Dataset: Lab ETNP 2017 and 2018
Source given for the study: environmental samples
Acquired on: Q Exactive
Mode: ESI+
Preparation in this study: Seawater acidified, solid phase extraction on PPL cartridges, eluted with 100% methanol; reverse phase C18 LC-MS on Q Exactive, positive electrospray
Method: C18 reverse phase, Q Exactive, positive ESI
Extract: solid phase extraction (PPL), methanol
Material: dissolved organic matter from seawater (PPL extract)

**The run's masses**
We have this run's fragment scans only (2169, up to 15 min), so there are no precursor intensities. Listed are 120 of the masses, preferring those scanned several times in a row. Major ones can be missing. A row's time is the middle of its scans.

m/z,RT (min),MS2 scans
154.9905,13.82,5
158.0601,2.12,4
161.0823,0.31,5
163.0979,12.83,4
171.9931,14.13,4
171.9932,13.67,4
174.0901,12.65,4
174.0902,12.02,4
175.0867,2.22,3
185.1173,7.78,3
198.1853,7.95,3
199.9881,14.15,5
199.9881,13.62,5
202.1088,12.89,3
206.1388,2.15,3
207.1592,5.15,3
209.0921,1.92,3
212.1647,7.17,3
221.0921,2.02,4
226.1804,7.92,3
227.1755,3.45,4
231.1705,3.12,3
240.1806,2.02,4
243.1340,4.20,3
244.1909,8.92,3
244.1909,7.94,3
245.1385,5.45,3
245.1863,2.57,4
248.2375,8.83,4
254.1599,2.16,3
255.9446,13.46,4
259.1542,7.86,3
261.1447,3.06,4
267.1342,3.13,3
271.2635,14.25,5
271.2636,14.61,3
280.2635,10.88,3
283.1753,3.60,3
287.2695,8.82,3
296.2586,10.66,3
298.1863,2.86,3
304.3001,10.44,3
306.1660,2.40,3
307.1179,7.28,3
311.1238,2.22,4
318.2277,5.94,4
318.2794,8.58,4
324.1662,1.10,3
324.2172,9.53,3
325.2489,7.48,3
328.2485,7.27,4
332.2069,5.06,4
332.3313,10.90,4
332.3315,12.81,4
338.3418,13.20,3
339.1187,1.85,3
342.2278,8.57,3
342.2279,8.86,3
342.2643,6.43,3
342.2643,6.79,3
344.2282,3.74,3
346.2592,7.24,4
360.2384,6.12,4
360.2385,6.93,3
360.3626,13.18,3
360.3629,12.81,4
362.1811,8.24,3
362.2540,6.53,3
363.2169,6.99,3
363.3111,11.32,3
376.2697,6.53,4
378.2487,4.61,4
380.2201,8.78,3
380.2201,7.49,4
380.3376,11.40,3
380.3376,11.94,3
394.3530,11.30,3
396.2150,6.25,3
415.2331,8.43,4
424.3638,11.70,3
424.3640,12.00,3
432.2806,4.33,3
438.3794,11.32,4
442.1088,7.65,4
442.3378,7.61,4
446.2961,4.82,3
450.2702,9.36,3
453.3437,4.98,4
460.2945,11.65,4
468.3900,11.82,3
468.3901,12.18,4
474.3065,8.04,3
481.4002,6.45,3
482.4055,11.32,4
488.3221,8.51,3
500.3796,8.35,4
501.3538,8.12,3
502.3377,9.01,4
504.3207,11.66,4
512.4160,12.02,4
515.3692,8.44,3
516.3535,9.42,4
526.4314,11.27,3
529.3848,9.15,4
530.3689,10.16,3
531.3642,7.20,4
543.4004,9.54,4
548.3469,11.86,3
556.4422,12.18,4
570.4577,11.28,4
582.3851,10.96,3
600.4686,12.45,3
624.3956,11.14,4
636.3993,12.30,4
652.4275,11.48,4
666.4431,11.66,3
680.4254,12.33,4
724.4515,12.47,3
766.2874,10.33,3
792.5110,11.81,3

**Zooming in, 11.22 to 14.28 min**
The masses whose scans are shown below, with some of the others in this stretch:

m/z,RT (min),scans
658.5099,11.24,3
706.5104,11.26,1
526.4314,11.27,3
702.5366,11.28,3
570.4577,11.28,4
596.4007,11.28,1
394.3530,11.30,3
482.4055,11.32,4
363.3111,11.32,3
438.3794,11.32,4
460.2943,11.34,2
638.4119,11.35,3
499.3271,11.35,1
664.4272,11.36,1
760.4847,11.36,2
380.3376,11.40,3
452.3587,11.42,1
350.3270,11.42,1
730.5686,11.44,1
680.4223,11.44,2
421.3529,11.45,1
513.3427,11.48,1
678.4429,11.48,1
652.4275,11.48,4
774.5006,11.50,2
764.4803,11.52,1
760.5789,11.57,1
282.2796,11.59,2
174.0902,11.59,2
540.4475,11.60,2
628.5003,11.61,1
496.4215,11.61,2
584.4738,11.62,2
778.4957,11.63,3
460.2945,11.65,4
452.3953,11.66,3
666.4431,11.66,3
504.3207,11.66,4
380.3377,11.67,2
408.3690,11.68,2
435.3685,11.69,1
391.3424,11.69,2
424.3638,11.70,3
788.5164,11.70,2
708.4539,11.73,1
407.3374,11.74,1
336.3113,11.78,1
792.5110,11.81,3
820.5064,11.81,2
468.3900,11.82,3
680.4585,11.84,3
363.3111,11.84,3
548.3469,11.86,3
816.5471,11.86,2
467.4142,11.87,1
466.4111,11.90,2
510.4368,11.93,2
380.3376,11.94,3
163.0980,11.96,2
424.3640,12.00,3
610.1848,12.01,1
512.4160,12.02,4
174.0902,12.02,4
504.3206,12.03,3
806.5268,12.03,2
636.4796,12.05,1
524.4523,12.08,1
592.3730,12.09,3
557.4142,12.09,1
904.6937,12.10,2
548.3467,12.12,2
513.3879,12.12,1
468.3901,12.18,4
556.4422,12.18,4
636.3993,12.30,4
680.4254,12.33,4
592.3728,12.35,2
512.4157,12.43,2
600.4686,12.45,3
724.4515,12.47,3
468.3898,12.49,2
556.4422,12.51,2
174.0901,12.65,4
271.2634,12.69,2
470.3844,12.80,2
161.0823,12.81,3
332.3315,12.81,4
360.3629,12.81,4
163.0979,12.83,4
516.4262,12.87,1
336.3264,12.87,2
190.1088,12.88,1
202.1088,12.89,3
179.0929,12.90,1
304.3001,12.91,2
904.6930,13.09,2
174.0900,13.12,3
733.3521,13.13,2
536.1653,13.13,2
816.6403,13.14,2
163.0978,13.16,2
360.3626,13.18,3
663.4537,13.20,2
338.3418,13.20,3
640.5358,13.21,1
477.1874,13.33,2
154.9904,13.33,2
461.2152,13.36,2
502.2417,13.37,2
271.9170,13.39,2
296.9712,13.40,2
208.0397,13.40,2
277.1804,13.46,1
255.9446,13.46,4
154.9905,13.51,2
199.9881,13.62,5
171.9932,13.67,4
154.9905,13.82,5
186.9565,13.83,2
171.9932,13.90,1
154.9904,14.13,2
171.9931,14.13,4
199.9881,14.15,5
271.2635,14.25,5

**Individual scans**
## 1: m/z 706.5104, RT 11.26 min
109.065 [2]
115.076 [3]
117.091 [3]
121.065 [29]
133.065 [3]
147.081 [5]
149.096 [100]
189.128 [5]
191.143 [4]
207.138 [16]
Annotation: C37H72NO11+; most likely C37H68O11 as [M+NH4]+. No structure assigned. A better scan would help confirm this. Confidence 0.84.
Peak formulas, by exact mass:
207.138: C13H19O2+
189.128: C13H17O+
149.096: C10H13O+
147.081: C10H11O+
121.065: C8H9O+

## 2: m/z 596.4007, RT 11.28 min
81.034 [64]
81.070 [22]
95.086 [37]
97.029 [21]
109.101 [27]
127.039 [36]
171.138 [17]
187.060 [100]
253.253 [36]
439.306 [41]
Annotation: C29H58NO11+; most likely C29H54O11 as [M+NH4]+. No structure assigned. A better scan would help confirm this. Confidence 0.76.
Peak formulas, by exact mass:
253.253: C17H33O+
187.060: C8H11O5+
171.138: C10H19O2+
127.039: C6H7O3+
109.101: C8H13+
97.029: C5H5O2+
95.086: C7H11+
81.070: C6H9+
81.034: C5H5O+

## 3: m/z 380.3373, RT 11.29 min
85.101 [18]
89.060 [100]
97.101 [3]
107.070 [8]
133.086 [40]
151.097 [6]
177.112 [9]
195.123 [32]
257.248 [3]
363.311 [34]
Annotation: [M+NH4]+ of C20H42O5; probably 3,6,9,12-Tetraoxatetracosan-1-ol, CCCCCCCCCCCCOCCOCCOCCOCCO or a near isomer. Confidence 0.83. Class: Organooxygen compounds.
Peak formulas, by exact mass:
363.311: C20H43O5+ (NH3 lost)
195.123: C8H19O5+ (C12H27N lost)
151.097: C6H15O4+
107.070: C4H11O3+
85.101: C6H13+

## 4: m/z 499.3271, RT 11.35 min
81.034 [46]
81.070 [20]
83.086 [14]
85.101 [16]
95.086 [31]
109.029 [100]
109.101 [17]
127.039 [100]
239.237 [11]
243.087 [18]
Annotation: C27H47O8+; most likely C27H46O8 as [M+H]+. No structure assigned. Confidence 0.70.
Peak formulas, by exact mass:
243.087: C11H15O6+
239.237: C16H31O+
127.039: C6H7O3+
109.101: C8H13+
109.029: C6H5O2+
95.086: C7H11+
85.101: C6H13+
83.086: C6H11+
81.070: C6H9+
81.034: C5H5O+

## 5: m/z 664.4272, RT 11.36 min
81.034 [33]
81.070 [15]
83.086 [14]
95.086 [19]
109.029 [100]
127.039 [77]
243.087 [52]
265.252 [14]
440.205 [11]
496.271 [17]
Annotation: C33H62NO12+; most likely C33H58O12 as [M+NH4]+. No structure assigned. Confidence 0.97.
Peak formulas, by exact mass:
265.252: C18H33O+
243.087: C11H15O6+
127.039: C6H7O3+
109.029: C6H5O2+
95.086: C7H11+
83.086: C6H11+
81.070: C6H9+
81.034: C5H5O+

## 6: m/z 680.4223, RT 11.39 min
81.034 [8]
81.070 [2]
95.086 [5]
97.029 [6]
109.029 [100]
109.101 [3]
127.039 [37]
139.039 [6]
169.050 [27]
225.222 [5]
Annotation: C33H62NO13+; most likely C33H58O13 as [M+NH4]+. No structure assigned. Confidence 0.97. Class: Saccharolipids.
Structure candidates for C33H58O13 [M+NH4]+, most likely first:
0.13 CCCCCCCCCCCC(=O)OC1C(OCC(O)C(O)CO)OC(COC(C)=O)C(OC(C)=O)C1OC(=O)CCCCCC (in silico)
0.03 Ustilipid E1, CCCCCCCCCCCCCCCC(=O)OC1C(OC(C)=O)C(COC(C)=O)OC(OCC(O)C(O)CO)C1OC(=O)CC
0.84 not listed
Peak formulas, by exact mass:
225.222: C15H29O+
169.050: C8H9O4+
139.039: C7H7O3+
127.039: C6H7O3+
109.029: C6H5O2+
97.029: C5H5O2+
95.086: C7H11+
81.034: C5H5O+

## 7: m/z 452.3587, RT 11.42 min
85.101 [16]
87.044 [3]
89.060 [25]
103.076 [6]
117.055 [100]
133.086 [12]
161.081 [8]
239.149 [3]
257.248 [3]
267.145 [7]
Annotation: [M+NH4]+ of C23H46O7; a weak lead is CCCCCCCCCCCCOCCOCCOCCOCCOCC(=O)OC or something close to it. Confidence 0.61. Class: Carboxylic acids and derivatives.
Peak formulas, by exact mass:
267.145: C11H23O7+ (C12H27N lost)
161.081: C7H13O4+
133.086: C6H13O3+
117.055: C5H9O3+
103.076: C5H11O2+
89.060: C4H9O2+
85.101: C6H13+

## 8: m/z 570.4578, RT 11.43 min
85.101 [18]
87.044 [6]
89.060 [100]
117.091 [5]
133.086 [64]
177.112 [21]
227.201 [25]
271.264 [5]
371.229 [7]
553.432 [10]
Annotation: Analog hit: Polidocanol | CCCCCCCCCCCCOCCOCCOCCOCCOCCOCCOCCOCCOCCO | [M+NH4]+ | delta -30.0106 | -CH2O. Ion C29H64NO9+, neutral C29H60O9. The scaffold is a hypothesis.
Peak formulas, by exact mass:
553.432: C29H61O9+ (NH3 lost)
371.229: C16H35O9+ (C13H29N lost)
271.264: C17H35O2+
177.112: C8H17O4+
133.086: C6H13O3+
117.091: C6H13O2+
89.060: C4H9O2+
87.044: C4H7O2+
85.101: C6H13+

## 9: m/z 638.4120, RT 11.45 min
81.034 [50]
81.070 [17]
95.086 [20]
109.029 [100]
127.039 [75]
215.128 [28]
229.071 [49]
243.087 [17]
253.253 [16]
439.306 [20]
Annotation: C31H60NO12+; most likely C31H56O12 as [M+NH4]+. No structure assigned. Confidence 0.95. Class: Saccharolipids.
Peak formulas, by exact mass:
253.253: C17H33O+
243.087: C11H15O6+
229.071: C10H13O6+
215.128: C11H19O4+
127.039: C6H7O3+
109.029: C6H5O2+
95.086: C7H11+
81.070: C6H9+
81.034: C5H5O+

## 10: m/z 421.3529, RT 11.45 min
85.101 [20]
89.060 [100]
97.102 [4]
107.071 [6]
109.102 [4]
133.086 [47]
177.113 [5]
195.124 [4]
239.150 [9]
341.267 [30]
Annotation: The ion is C23H49O6+. Confidence 1.00. Class: Organooxygen compounds.
Peak formulas, by exact mass:
239.150: C10H23O6+ (C13H26 lost)
107.071: C4H11O3+
97.102: C7H13+
85.101: C6H13+

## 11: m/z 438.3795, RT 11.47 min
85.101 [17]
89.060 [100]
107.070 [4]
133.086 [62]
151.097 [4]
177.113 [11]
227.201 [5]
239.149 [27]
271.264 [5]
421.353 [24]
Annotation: C23H52NO6+; most likely C23H48O6 as [M+NH4]+. No structure assigned. Confidence 0.99.
Peak formulas, by exact mass:
421.353: C23H49O6+ (NH3 lost)
239.149: C10H23O6+ (C13H29N lost)
227.201: C14H27O2+
151.097: C6H15O4+
107.070: C4H11O3+
85.101: C6H13+

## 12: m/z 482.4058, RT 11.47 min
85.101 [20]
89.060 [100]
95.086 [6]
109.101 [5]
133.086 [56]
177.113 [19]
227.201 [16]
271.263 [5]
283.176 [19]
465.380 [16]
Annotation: C25H56NO7+; most likely C25H52O7 as [M+NH4]+. No structure assigned. Confidence 0.95.
Peak formulas, by exact mass:
465.380: C25H53O7+ (NH3 lost)
283.176: C12H27O7+ (C13H29N lost)
227.201: C14H27O2+
109.101: C8H13+
95.086: C7H11+
85.101: C6H13+

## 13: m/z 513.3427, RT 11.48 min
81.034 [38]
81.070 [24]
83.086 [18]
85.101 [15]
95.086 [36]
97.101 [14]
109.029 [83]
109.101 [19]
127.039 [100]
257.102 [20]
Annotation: The ion is C28H49O8+. Confidence 0.94.
Peak formulas, by exact mass:
257.102: C12H17O6+
127.039: C6H7O3+
109.101: C8H13+
109.029: C6H5O2+
97.101: C7H13+
95.086: C7H11+
85.101: C6H13+
83.086: C6H11+
81.070: C6H9+
81.034: C5H5O+

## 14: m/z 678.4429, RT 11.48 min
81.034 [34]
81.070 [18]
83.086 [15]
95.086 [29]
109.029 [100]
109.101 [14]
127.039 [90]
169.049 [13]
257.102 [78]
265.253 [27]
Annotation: Small ions: 169.049 C8H9O4+, 127.039 C6H7O3+, 109.101 C8H13+, 109.029 C6H5O2+, 95.086 C7H11+, 83.086 C6H11+, 81.070 C6H9+, 81.034 C5H5O+.

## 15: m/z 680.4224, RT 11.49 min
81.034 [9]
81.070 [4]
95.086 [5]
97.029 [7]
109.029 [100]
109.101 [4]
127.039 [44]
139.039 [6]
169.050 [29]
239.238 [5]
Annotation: C33H62NO13+; most likely C33H58O13 as [M+NH4]+. No structure assigned. Confidence 0.96. Class: Saccharolipids.
Structure candidates for C33H58O13 [M+NH4]+, most likely first:
0.13 CCCCCCCCCCCC(=O)OC1C(OCC(O)C(O)CO)OC(COC(C)=O)C(OC(C)=O)C1OC(=O)CCCCCC (in silico)
0.03 Ustilipid E1, CCCCCCCCCCCCCCCC(=O)OC1C(OC(C)=O)C(COC(C)=O)OC(OCC(O)C(O)CO)C1OC(=O)CC
0.84 not listed
Peak formulas, by exact mass:
239.238: C16H31O+
169.050: C8H9O4+
139.039: C7H7O3+
127.039: C6H7O3+
109.029: C6H5O2+
97.029: C5H5O2+
95.086: C7H11+
81.034: C5H5O+

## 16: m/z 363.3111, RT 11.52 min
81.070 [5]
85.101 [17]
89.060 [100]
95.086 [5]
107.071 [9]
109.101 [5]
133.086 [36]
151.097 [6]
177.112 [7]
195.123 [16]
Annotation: This mass peaks at the same time as that of scan 3, and the two masses fit one molecule, C20H42O5, as [M+NH4]+ there and [M+H]+ here. So this ion is probably C20H43O5+.
Peak formulas, by exact mass:
195.123: C8H19O5+ (C12H24 lost)
151.097: C6H15O4+
109.101: C8H13+
107.071: C4H11O3+
95.086: C7H11+
85.101: C6H13+
81.070: C6H9+

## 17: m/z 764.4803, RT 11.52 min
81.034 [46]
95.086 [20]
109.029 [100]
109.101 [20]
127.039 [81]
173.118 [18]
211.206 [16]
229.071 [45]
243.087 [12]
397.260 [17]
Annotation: Best ion formula, uncertain: C38H70NO14+. Confidence 0.58.
Peak formulas, by exact mass:
397.260: C22H37O6+
243.087: C11H15O6+
229.071: C10H13O6+
211.206: C14H27O+
173.118: C9H17O3+
127.039: C6H7O3+
109.101: C8H13+
109.029: C6H5O2+
95.086: C7H11+
81.034: C5H5O+

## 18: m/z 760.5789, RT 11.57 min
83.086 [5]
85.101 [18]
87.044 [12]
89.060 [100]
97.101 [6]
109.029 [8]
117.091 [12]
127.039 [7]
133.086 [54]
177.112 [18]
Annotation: C38H82NO13+; most likely C38H78O13 as [M+NH4]+. No structure assigned. Confidence 0.96. Class: Organooxygen compounds.
Peak formulas, by exact mass:
177.112: C8H17O4+
133.086: C6H13O3+
127.039: C6H7O3+
117.091: C6H13O2+
109.029: C6H5O2+
97.101: C7H13+
89.060: C4H9O2+
87.044: C4H7O2+
85.101: C6H13+
83.086: C6H11+

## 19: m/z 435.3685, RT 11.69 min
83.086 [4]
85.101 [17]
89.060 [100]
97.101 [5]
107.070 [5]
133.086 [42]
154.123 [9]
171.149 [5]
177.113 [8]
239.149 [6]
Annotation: The ion is C24H51O6+. Confidence 1.00. Class: Organooxygen compounds.
Peak formulas, by exact mass:
239.149: C10H23O6+ (C14H28 lost)
107.070: C4H11O3+
97.101: C7H13+
85.101: C6H13+

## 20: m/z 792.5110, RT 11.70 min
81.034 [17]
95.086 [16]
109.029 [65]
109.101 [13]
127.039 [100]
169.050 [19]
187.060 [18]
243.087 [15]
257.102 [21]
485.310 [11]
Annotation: C40H74NO14+; most likely C40H70O14 as [M+NH4]+. No structure assigned. Confidence 0.93. Class: Saccharolipids.
Peak formulas, by exact mass:
485.310: C26H45O8+
257.102: C12H17O6+
243.087: C11H15O6+
187.060: C8H11O5+
169.050: C8H9O4+
127.039: C6H7O3+
109.101: C8H13+
109.029: C6H5O2+
95.086: C7H11+
81.034: C5H5O+

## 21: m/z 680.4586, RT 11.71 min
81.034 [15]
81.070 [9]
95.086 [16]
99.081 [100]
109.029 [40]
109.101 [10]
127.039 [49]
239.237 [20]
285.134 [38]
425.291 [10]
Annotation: C34H66NO12+; most likely C34H62O12 as [M+NH4]+. No structure assigned. Confidence 1.00. Class: Saccharolipids.
Peak formulas, by exact mass:
285.134: C14H21O6+
239.237: C16H31O+
127.039: C6H7O3+
109.101: C8H13+
109.029: C6H5O2+
99.081: C6H11O+
95.086: C7H11+
81.070: C6H9+
81.034: C5H5O+

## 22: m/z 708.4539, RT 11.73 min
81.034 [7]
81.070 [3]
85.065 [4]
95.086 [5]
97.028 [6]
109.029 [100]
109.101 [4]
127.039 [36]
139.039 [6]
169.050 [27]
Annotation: C35H66NO13+; most likely C35H62O13 as [M+NH4]+. No structure assigned. Confidence 0.95. Class: Saccharolipids.
Structure candidates for C35H62O13 [M+NH4]+, most likely first:
0.17 CCCCCCCCCCCC(=O)OC1C(OCC(O)C(O)CO)OC(COC(C)=O)C(OC(C)=O)C1OC(=O)CCCCCCCC (in silico)
0.83 not listed
Peak formulas, by exact mass:
169.050: C8H9O4+
139.039: C7H7O3+
127.039: C6H7O3+
109.029: C6H5O2+
97.028: C5H5O2+
95.086: C7H11+
85.065: C5H9O+
81.034: C5H5O+

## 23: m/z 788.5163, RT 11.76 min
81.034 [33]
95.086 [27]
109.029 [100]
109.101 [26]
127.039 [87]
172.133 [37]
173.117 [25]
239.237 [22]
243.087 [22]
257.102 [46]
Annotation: Best ion formula, uncertain: C41H74NO13+. Confidence 0.77.
Peak formulas, by exact mass:
257.102: C12H17O6+
243.087: C11H15O6+
239.237: C16H31O+
173.117: C9H17O3+
172.133: C9H18NO2+
127.039: C6H7O3+
109.101: C8H13+
109.029: C6H5O2+
95.086: C7H11+
81.034: C5H5O+

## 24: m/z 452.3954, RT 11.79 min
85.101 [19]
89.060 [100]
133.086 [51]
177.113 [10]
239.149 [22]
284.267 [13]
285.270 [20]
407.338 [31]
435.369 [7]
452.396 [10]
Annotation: C24H54NO6+; most likely C24H50O6 as [M+NH4]+. No structure assigned. Confidence 0.94.
Structure candidates for C24H50O6 [M+NH4]+, most likely first:
0.58 CCCCCCCCCCCCCCOCCOCCOCCOCCOCCO
0.42 not listed
Peak formulas, by exact mass:
452.396: C24H54NO6+ (precursor)
435.369: C24H51O6+ (NH3 lost)
407.338: C22H47O6+ (C2H7N lost)
239.149: C10H23O6+
85.101: C6H13+

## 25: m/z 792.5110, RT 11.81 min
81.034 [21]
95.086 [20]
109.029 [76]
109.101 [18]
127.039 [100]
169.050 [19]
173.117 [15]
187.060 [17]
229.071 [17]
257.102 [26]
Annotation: C40H74NO14+; most likely C40H70O14 as [M+NH4]+. No structure assigned. Confidence 0.94. Class: Saccharolipids.
Peak formulas, by exact mass:
257.102: C12H17O6+
229.071: C10H13O6+
187.060: C8H11O5+
173.117: C9H17O3+
169.050: C8H9O4+
127.039: C6H7O3+
109.101: C8H13+
109.029: C6H5O2+
95.086: C7H11+
81.034: C5H5O+

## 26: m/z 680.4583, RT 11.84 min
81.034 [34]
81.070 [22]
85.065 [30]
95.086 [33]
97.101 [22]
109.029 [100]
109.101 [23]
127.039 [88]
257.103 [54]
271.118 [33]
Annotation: C34H66NO12+; most likely C34H62O12 as [M+NH4]+. No structure assigned. Confidence 0.98. Class: Saccharolipids.
Structure candidates for C34H62O12 [M+NH4]+, most likely first:
0.07 CCCCCCCCCCCCCCCCCC(=O)OC1C(O)C(COC(C)=O)OC(OCC(O)C(O)CO)C1OC(=O)C(C)C (in silico)
0.03 CCCCCCCCCCCCCCCCCC(=O)OC1C(OC(C)=O)C(CO)OC(OCC(O)C(O)CO)C1OC(=O)C(C)C (in silico)
0.90 not listed
Peak formulas, by exact mass:
271.118: C13H19O6+
257.103: C12H17O6+
127.039: C6H7O3+
109.101: C8H13+
109.029: C6H5O2+
97.101: C7H13+
95.086: C7H11+
85.065: C5H9O+
81.070: C6H9+
81.034: C5H5O+

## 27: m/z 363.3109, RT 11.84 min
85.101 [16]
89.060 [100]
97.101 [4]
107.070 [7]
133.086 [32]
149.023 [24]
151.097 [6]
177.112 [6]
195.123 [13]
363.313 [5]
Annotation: The ion is C20H43O5+. Confidence 1.00. Class: Organooxygen compounds.
Peak formulas, by exact mass:
363.313: C20H43O5+ (precursor)
195.123: C8H19O5+ (C12H24 lost)
151.097: C6H15O4+
107.070: C4H11O3+
85.101: C6H13+

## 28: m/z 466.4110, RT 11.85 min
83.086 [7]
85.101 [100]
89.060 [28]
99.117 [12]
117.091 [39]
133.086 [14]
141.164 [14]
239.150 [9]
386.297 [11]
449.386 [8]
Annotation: C25H56NO6+; most likely C25H52O6 as [M+NH4]+. No structure assigned. Confidence 0.97.
Structure candidates for C25H52O6 [M+NH4]+, most likely first:
0.19 CCCCCCCCCCOCC(C)OCC(C)OCC(C)OCC(C)OCC(C)O (in silico)
0.04 CCCCCCCCCCOC(C)COC(C)COC(C)COC(C)COC(C)CO
0.77 not listed
Peak formulas, by exact mass:
239.150: C10H23O6+
141.164: C10H21+
117.091: C6H13O2+
99.117: C7H15+
85.101: C6H13+
83.086: C6H11+

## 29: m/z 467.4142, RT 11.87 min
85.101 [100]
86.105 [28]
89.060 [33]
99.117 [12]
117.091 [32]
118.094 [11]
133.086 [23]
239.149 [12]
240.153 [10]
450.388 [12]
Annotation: Precursor loses NH3 to 450.388. Small ions: 133.086 C6H13O3+, 117.091 C6H13O2+, 99.117 C7H15+, 89.060 C4H9O2+, 85.101 C6H13+. Commonly read as 133.086 (polyethylene glycol unit), 89.060 (polyethylene glycol unit), though other structures fit.

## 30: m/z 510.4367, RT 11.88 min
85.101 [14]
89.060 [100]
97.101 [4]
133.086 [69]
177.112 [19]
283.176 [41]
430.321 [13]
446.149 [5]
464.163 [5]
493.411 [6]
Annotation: C27H60NO7+; most likely C27H56O7 as [M+NH4]+. No structure assigned. Confidence 0.96. Class: Organooxygen compounds.
Structure candidates for C27H56O7 [M+NH4]+, most likely first:
0.50 CCCCCCCCCCCCCCCOCCOCCOCCOCCOCCOCCO
0.50 not listed
Peak formulas, by exact mass:
493.411: C27H57O7+ (NH3 lost)
283.176: C12H27O7+
97.101: C7H13+
85.101: C6H13+

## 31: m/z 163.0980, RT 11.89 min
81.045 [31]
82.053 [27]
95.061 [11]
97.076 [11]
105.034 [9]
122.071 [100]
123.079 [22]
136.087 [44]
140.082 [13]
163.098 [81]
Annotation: The ion is C8H11N4+. Confidence 1.00.
Peak formulas, by exact mass:
163.098: C8H11N4+ (precursor)
136.087: C7H10N3+ (HCN lost)
123.079: C6H9N3+•
122.071: C6H8N3+ (C2H3N lost)
97.076: C5H9N2+ (C3H2N2 lost)
95.061: C5H7N2+ (C3H4N2 lost)
81.045: C4H5N2+ (C4H6N2 lost)

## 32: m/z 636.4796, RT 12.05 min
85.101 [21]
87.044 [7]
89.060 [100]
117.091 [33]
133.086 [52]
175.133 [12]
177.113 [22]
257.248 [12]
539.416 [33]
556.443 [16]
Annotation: Small ions: 133.086 C6H13O3+, 117.091 C6H13O2+, 89.060 C4H9O2+, 87.044 C4H7O2+, 85.101 C6H13+. Commonly read as 133.086 (polyethylene glycol unit), 89.060 (polyethylene glycol unit), though other structures fit. Ranked ion formulas (unconfirmed): C32H66N3O9+, score 0.11.

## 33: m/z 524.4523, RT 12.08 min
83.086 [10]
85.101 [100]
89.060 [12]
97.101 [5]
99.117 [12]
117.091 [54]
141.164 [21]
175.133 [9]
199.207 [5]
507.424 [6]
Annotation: C28H62NO7+; most likely C28H58O7 as [M+NH4]+. No structure assigned. Confidence 0.98.
Structure candidates for C28H58O7 [M+NH4]+, most likely first:
0.22 CCCCCCCCCCOCC(C)OCC(C)OCC(C)OCC(C)OCC(C)OCC(C)O (in silico)
0.78 not listed
Peak formulas, by exact mass:
199.207: C13H27O+
175.133: C9H19O3+
141.164: C10H21+
117.091: C6H13O2+
99.117: C7H15+
97.101: C7H13+
85.101: C6H13+
83.086: C6H11+

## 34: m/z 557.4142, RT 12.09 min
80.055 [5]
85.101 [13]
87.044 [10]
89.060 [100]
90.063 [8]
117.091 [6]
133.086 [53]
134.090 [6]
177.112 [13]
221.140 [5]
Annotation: Small ions: 133.086 C6H13O3+, 117.091 C6H13O2+, 89.060 C4H9O2+, 87.044 C4H7O2+, 85.101 C6H13+. Commonly read as 133.086 (polyethylene glycol unit), 89.060 (polyethylene glycol unit), though other structures fit.

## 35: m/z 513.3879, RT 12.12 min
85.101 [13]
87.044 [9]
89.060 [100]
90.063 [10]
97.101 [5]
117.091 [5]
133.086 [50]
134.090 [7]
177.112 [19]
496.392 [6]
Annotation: Small ions: 133.086 C6H13O3+, 97.101 C7H13+, 89.060 C4H9O2+, 87.044 C4H7O2+, 85.101 C6H13+. Commonly read as 133.086 (polyethylene glycol unit), 89.060 (polyethylene glycol unit), though other structures fit.

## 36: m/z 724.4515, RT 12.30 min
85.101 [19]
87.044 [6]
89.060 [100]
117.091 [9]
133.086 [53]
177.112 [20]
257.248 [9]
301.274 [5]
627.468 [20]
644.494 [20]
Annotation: [M+NH4]+ of C32H66O14S; a weak lead is CCCCCCCCCCCCOCCOCCOCCOCCOCCOCCOCCOCCOCCOCCOS(=O)(=O)O or something close to it. Confidence 0.52. Class: Organic sulfuric acids and derivatives.
Structure candidates for C32H66O14S [M+NH4]+, most likely first:
0.39 CCCCCCCCCCCCOCCOCCOCCOCCOCCOCCOCCOCCOCCOCCOS(=O)(=O)O
0.61 not listed
Peak formulas, by exact mass:
627.468: C32H67O11+ (H3NO3S lost)
301.274: C18H37O3+
257.248: C16H33O2+
177.112: C8H17O4+
133.086: C6H13O3+
117.091: C6H13O2+
89.060: C4H9O2+
87.044: C4H7O2+
85.101: C6H13+

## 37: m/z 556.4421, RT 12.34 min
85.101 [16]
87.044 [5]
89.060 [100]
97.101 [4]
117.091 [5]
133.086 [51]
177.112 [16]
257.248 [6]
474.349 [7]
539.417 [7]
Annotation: The ion is C28H62NO9+. Confidence 1.00.
Peak formulas, by exact mass:
539.417: C28H59O9+ (NH3 lost)
257.248: C16H33O2+
177.112: C8H17O4+
133.086: C6H13O3+
117.091: C6H13O2+
89.060: C4H9O2+
87.044: C4H7O2+
85.101: C6H13+

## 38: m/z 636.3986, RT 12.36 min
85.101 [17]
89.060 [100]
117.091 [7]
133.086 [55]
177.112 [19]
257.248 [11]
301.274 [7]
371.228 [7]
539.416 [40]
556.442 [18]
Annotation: [M+NH4]+ of C28H58O12S; probably CCCCCCCCCCCCOCCOCCOCCOCCOCCOCCOCCOCCOS(=O)(=O)O or a near isomer. Confidence 0.72. Class: Organic sulfuric acids and derivatives.
Peak formulas, by exact mass:
539.416: C28H59O9+ (H3NO3S lost)
371.228: C16H35O9+
301.274: C18H37O3+
257.248: C16H33O2+
177.112: C8H17O4+
133.086: C6H13O3+
117.091: C6H13O2+
89.060: C4H9O2+
85.101: C6H13+

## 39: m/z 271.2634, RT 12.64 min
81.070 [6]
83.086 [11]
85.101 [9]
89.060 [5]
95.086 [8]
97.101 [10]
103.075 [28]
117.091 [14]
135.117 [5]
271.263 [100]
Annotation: C17H35O2+; most likely C17H34O2 as [M+H]+. No structure assigned. Confidence 1.00.
Peak formulas, by exact mass:
271.263: C17H35O2+ (precursor)
135.117: C10H15+
117.091: C6H13O2+ (C11H22 lost)
103.075: C5H11O2+ (C12H24 lost)
97.101: C7H13+ (C10H22O2 lost)
95.086: C7H11+
85.101: C6H13+ (C11H22O2 lost)
83.086: C6H11+ (C11H24O2 lost)
81.070: C6H9+

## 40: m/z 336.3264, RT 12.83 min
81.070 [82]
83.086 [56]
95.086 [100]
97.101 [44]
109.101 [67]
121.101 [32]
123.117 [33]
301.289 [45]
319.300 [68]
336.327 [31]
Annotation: C22H42NO+; most likely C22H41NO as [M+H]+. No structure assigned. Confidence 0.95.
Peak formulas, by exact mass:
336.327: C22H42NO+ (precursor)
319.300: C22H39O+ (NH3 lost)
301.289: C22H37+ (H2O + NH3 lost)
123.117: C9H15+
121.101: C9H13+
109.101: C8H13+
97.101: C7H13+
95.086: C7H11+
83.086: C6H11+
81.070: C6H9+

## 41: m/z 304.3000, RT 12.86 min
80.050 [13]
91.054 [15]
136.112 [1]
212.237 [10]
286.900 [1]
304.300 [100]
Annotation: The ion is C21H38N+. Confidence 1.00. Class: Benzene and substituted derivatives.
Peak formulas, by exact mass:
304.300: C21H38N+ (precursor)
212.237: C14H30N+ (C7H8 lost)
136.112: C9H14N+ (C12H24 lost)
91.054: C7H7+
80.050: C5H6N+

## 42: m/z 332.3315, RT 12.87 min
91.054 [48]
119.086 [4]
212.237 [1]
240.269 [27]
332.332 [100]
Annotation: The ion is C23H42N+. Confidence 1.00. Class: Benzene and substituted derivatives.
Peak formulas, by exact mass:
332.332: C23H42N+ (precursor)
240.269: C16H34N+ (C7H8 lost)
119.086: C9H11+
91.054: C7H7+

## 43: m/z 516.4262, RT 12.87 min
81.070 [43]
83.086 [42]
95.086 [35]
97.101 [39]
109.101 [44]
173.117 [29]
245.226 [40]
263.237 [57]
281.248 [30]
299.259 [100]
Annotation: C29H58NO6+; most likely C29H54O6 as [M+NH4]+. No structure assigned. Confidence 0.97.
Peak formulas, by exact mass:
299.259: C18H35O3+
281.248: C18H33O2+
263.237: C18H31O+
245.226: C18H29+
173.117: C9H17O3+
109.101: C8H13+
97.101: C7H13+
95.086: C7H11+
83.086: C6H11+
81.070: C6H9+

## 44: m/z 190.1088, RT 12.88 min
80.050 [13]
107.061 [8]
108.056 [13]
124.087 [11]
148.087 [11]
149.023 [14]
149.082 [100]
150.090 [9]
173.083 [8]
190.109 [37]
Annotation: The ion is C9H12N5+. Confidence 0.99.
Peak formulas, by exact mass:
190.109: C9H12N5+ (precursor)
173.083: C9H9N4+ (NH3 lost)
149.082: C7H9N4+ (C2H3N lost)
148.087: C8H10N3+ (CH2N2 lost)
124.087: C6H10N3+ (C3H2N2 lost)
108.056: C5H6N3+ (C4H6N2 lost)
107.061: C6H7N2+ (C3H5N3 lost)
80.050: C5H6N+ (C4H6N4 lost)

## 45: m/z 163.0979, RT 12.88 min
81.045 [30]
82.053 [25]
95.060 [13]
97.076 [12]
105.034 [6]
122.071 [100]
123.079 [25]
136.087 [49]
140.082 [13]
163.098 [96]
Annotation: The ion is C8H11N4+. Confidence 1.00.
Peak formulas, by exact mass:
163.098: C8H11N4+ (precursor)
136.087: C7H10N3+ (HCN lost)
123.079: C6H9N3+•
122.071: C6H8N3+ (C2H3N lost)
97.076: C5H9N2+ (C3H2N2 lost)
95.060: C5H7N2+ (C3H4N2 lost)
81.045: C4H5N2+ (C4H6N2 lost)

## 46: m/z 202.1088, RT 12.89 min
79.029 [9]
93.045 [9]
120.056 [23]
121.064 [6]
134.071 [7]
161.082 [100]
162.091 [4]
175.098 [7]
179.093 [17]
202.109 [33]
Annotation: The ion is C10H12N5+. Confidence 0.99.
Peak formulas, by exact mass:
202.109: C10H12N5+ (precursor)
175.098: C9H11N4+ (HCN lost)
161.082: C8H9N4+ (C2H3N lost)
134.071: C7H8N3+ (C3H4N2 lost)
120.056: C6H6N3+ (C4H6N2 lost)
93.045: C5H5N2+ (C5H7N3 lost)
79.029: C4H3N2+ (C6H9N3 lost)

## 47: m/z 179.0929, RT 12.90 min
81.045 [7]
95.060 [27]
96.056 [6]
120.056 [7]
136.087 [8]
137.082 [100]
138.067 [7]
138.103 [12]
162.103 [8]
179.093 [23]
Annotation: The ion is C8H11N4O+. Confidence 0.96.
Peak formulas, by exact mass:
179.093: C8H11N4O+ (precursor)
138.067: C6H8N3O+ (C2H3N lost)
137.082: C6H9N4+ (C2H2O lost)
136.087: C7H10N3+ (HNCO lost)
120.056: C6H6N3+ (C2H5NO lost)
96.056: C4H6N3+ (C4H5NO lost)
95.060: C5H7N2+ (C3H4N2O lost)
81.045: C4H5N2+ (C4H6N2O lost)

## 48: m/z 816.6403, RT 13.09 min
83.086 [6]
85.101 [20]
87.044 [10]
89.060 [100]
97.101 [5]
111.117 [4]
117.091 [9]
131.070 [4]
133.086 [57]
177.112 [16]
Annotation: C42H90NO13+; most likely C42H86O13 as [M+NH4]+. No structure assigned. Confidence 0.97. Class: Organooxygen compounds.
Peak formulas, by exact mass:
177.112: C8H17O4+
133.086: C6H13O3+
131.070: C6H11O3+
117.091: C6H13O2+
97.101: C7H13+
89.060: C4H9O2+
87.044: C4H7O2+
85.101: C6H13+
83.086: C6H11+

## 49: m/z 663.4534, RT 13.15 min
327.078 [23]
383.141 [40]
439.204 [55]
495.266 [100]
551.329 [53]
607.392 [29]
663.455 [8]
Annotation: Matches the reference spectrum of Tris(2,4-di-tert-butylphenyl)phosphate. Formula C42H63O4P, ion [M+H]+, structure CC(C)(C)c1ccc(OP(=O)(Oc2ccc(C(C)(C)C)cc2C(C)(C)C)Oc2ccc(C(C)(C)C)cc2C(C)(C)C)c(C(C)(C)C)c1. (Organic acids and derivatives / Organic phosphoric acids and derivatives).
Peak formulas, by exact mass:
663.455: C42H64O4P+ (precursor)
607.392: C38H56O4P+ (C4H8 lost)
551.329: C34H48O4P+ (C8H16 lost)
495.266: C30H40O4P+ (C12H24 lost)
439.204: C26H32O4P+
383.141: C22H24O4P+

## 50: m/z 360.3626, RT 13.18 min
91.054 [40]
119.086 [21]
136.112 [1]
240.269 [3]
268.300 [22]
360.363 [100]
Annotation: Cetalkonium, CCCCCCCCCCCCCCCC[N+](C)(C)Cc1ccccc1 or a close isomer (C25H46N, [M]+). Confidence 0.96. Class: Benzene and substituted derivatives.
Peak formulas, by exact mass:
360.363: C25H46N+ (precursor)
268.300: C18H38N+ (C7H8 lost)
240.269: C16H34N+ (C9H12 lost)
119.086: C9H11+
91.054: C7H7+

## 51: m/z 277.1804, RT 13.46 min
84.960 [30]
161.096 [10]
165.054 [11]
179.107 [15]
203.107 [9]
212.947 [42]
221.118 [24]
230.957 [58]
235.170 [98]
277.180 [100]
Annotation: The ion is C17H25O3+. Confidence 0.99.
Peak formulas, by exact mass:
277.180: C17H25O3+ (precursor)
235.170: C15H23O2+ (C2H2O lost)
221.118: C13H17O3+ (C4H8 lost)
203.107: C13H15O2+ (C4H10O lost)
179.107: C11H15O2+ (C6H10O lost)
165.054: C9H9O3+ (C8H16 lost)
161.096: C11H13O+ (C6H12O2 lost)

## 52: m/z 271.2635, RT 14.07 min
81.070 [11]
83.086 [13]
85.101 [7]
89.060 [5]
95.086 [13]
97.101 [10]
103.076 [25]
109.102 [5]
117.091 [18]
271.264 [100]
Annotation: C17H35O2+; most likely C17H34O2 as [M+H]+. No structure assigned. Confidence 0.98.
Peak formulas, by exact mass:
271.264: C17H35O2+ (precursor)
117.091: C6H13O2+ (C11H22 lost)
109.102: C8H13+
103.076: C5H11O2+ (C12H24 lost)
97.101: C7H13+ (C10H22O2 lost)
95.086: C7H11+
85.101: C6H13+ (C11H22O2 lost)
83.086: C6H11+ (C11H24O2 lost)
81.070: C6H9+

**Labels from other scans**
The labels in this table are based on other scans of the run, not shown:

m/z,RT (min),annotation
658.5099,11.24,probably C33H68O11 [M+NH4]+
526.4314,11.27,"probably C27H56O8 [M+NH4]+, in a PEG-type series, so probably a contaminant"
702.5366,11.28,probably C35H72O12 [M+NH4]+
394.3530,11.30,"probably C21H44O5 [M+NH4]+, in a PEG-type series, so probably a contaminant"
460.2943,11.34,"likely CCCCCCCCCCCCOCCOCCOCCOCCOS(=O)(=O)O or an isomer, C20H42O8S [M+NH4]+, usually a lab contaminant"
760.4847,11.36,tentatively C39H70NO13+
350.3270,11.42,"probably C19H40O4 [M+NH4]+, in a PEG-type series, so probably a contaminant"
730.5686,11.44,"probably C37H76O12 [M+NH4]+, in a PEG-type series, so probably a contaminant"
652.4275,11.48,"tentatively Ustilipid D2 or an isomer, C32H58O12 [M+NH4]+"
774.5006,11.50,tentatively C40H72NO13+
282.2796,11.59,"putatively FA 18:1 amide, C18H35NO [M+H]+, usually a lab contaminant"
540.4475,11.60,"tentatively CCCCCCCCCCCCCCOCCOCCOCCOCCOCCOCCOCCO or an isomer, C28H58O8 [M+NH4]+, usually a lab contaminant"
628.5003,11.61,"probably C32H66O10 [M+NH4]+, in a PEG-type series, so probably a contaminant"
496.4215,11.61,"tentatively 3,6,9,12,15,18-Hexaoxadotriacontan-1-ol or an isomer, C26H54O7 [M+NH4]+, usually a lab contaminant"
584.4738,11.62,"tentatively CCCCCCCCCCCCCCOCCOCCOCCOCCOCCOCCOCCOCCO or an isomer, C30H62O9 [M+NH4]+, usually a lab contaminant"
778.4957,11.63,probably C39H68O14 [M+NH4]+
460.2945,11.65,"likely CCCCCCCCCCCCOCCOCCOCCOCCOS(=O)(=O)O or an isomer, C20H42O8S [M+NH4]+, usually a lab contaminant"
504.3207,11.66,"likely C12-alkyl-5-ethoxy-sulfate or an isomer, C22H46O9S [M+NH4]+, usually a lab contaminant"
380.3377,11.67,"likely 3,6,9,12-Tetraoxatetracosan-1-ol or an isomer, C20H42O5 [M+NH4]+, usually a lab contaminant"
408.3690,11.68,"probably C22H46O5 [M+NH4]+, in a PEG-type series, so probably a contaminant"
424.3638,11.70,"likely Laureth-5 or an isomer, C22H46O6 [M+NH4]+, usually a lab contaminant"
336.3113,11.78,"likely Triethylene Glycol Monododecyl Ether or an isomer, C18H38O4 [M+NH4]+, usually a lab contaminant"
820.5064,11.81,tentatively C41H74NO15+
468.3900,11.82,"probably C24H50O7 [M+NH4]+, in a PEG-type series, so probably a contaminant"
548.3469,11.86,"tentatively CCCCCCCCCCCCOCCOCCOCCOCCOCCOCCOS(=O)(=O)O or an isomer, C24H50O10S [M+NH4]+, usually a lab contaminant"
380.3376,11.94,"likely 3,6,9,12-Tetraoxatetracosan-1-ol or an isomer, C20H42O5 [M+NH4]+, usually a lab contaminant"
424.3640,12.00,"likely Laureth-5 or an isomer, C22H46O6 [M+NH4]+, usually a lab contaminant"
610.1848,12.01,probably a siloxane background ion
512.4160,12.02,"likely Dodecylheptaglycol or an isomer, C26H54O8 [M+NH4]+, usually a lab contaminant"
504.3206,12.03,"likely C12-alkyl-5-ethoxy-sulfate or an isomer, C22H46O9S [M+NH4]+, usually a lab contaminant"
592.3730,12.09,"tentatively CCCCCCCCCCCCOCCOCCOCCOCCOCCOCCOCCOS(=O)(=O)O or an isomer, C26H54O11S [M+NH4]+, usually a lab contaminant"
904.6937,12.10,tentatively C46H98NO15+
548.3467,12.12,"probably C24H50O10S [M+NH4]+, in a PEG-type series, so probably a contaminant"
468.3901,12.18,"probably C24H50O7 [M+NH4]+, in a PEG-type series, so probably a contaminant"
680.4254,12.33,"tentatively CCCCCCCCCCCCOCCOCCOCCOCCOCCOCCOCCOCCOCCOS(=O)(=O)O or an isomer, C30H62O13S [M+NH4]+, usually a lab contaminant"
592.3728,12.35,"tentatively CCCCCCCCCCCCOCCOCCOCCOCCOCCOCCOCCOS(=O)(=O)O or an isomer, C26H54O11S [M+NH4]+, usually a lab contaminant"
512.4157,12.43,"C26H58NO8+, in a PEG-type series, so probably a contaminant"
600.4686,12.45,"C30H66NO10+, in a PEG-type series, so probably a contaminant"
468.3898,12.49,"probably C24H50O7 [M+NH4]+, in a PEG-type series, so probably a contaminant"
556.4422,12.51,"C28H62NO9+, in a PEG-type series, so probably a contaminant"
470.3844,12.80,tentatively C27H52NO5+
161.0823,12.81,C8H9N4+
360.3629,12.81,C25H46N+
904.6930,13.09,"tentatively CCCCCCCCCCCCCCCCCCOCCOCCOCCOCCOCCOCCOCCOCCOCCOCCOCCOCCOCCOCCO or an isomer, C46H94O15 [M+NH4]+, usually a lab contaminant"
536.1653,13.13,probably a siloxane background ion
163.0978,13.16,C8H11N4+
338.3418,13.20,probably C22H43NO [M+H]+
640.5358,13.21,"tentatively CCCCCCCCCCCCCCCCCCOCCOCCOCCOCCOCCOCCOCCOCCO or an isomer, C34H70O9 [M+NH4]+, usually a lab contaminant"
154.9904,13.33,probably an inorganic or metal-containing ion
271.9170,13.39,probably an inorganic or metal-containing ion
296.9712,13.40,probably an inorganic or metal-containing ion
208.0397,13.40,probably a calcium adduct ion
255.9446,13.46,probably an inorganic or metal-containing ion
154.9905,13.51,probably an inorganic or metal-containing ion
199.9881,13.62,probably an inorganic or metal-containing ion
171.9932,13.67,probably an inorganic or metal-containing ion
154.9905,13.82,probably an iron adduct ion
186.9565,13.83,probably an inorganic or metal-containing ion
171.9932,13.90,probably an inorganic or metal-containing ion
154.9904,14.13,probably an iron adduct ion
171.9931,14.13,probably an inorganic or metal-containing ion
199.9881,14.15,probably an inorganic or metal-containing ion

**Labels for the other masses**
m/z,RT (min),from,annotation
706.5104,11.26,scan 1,probably C37H68O11 [M+NH4]+
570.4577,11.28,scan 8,"probably C29H60O9 [M+NH4]+, in a PEG-type series, so probably a contaminant"
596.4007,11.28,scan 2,probably C29H54O11 [M+NH4]+
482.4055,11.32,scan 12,"probably C25H52O7 [M+NH4]+, in a PEG-type series, so probably a contaminant"
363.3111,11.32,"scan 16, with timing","probably [M+H]+ of the molecule that gives 380.3376 (likely 3,6,9,12-Tetraoxatetracosan-1-ol or an isomer), usually a lab contaminant"
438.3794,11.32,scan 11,"probably C23H48O6 [M+NH4]+, in a PEG-type series, so probably a contaminant"
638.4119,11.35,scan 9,probably C31H56O12 [M+NH4]+
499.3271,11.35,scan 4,probably C27H46O8 [M+H]+
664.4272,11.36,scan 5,probably C33H58O12 [M+NH4]+
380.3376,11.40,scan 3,"likely 3,6,9,12-Tetraoxatetracosan-1-ol or an isomer, C20H42O5 [M+NH4]+, usually a lab contaminant"
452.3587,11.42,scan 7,"tentatively CCCCCCCCCCCCOCCOCCOCCOCCOCC(=O)OC or an isomer, C23H46O7 [M+NH4]+, usually a lab contaminant"
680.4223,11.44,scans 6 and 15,probably C33H58O13 [M+NH4]+
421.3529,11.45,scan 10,C23H49O6+
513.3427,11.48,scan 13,C28H49O8+
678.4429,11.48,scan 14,no label
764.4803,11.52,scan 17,tentatively C38H70NO14+
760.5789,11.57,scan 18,"probably C38H78O13 [M+NH4]+, in a PEG-type series, so probably a contaminant"
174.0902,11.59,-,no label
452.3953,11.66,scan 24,"probably C24H50O6 [M+NH4]+, in a PEG-type series, so probably a contaminant"
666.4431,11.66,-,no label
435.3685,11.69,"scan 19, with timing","probably [M+H]+ of the molecule that gives 452.3953 (C24H50O6), in a PEG-type series, so probably a contaminant"
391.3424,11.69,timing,"probably [M+H]+ of the molecule that gives 408.3690 (C22H46O5), in a PEG-type series, so probably a contaminant"
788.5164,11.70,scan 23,tentatively C41H74NO13+
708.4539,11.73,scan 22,probably C35H62O13 [M+NH4]+
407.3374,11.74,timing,"probably [M+H]+ of the molecule that gives 424.3638 (likely Laureth-5 or an isomer), usually a lab contaminant"
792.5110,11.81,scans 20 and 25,probably C40H70O14 [M+NH4]+
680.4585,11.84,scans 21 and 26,probably C34H62O12 [M+NH4]+
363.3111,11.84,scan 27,C20H43O5+
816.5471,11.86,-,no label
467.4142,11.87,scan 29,no label
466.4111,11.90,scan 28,"probably C25H52O6 [M+NH4]+, in a PEG-type series, so probably a contaminant"
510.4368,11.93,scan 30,"probably C27H56O7 [M+NH4]+, in a PEG-type series, so probably a contaminant"
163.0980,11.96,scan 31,C8H11N4+
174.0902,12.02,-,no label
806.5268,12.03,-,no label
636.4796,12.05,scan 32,no label
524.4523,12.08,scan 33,probably C28H58O7 [M+NH4]+
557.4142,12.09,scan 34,no label
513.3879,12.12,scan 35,no label
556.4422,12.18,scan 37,"C28H62NO9+, in a PEG-type series, so probably a contaminant"
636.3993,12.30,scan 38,"likely CCCCCCCCCCCCOCCOCCOCCOCCOCCOCCOCCOCCOS(=O)(=O)O or an isomer, C28H58O12S [M+NH4]+, usually a lab contaminant"
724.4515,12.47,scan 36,"tentatively CCCCCCCCCCCCOCCOCCOCCOCCOCCOCCOCCOCCOCCOCCOS(=O)(=O)O or an isomer, C32H66O14S [M+NH4]+, usually a lab contaminant"
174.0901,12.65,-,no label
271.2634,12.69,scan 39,probably C17H34O2 [M+H]+
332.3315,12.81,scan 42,C23H42N+
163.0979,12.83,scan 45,C8H11N4+
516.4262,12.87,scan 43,probably C29H54O6 [M+NH4]+
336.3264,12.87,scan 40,probably C22H41NO [M+H]+
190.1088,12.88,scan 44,C9H12N5+
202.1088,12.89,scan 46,C10H12N5+
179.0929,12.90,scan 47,C8H11N4O+
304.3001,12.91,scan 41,C21H38N+
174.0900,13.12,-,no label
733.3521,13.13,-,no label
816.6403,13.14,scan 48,"probably C42H86O13 [M+NH4]+, in a PEG-type series, so probably a contaminant"
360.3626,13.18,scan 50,"Cetalkonium or an isomer, C25H46N [M]+, usually a lab contaminant"
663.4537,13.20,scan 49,"putatively Tris(2,4-di-tert-butylphenyl)phosphate, C42H63O4P [M+H]+, usually a lab contaminant"
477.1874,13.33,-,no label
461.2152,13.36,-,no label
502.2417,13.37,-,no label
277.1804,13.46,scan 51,C17H25O3+
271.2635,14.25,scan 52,probably C17H34O2 [M+H]+

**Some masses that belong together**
- At 11.40 min, 2 masses probably come from one molecule, likely 3,6,9,12-Tetraoxatetracosan-1-ol or an isomer (C20H42O5), usually a lab contaminant: 380.3376 [M+NH4]+ and 363.3111 [M+H]+.
- At 11.66 min, 2 masses probably come from one molecule, C24H50O6, in a PEG-type series, so probably a contaminant: 452.3953 [M+NH4]+ and 435.3685 [M+H]+.
- At 11.68 min, 2 masses probably come from one molecule, C22H46O5, in a PEG-type series, so probably a contaminant: 408.3690 [M+NH4]+ and 391.3424 [M+H]+.
- At 11.70 min, 2 masses probably come from one molecule, likely Laureth-5 or an isomer (C22H46O6), usually a lab contaminant: 424.3638 [M+NH4]+ and 407.3374 [M+H]+.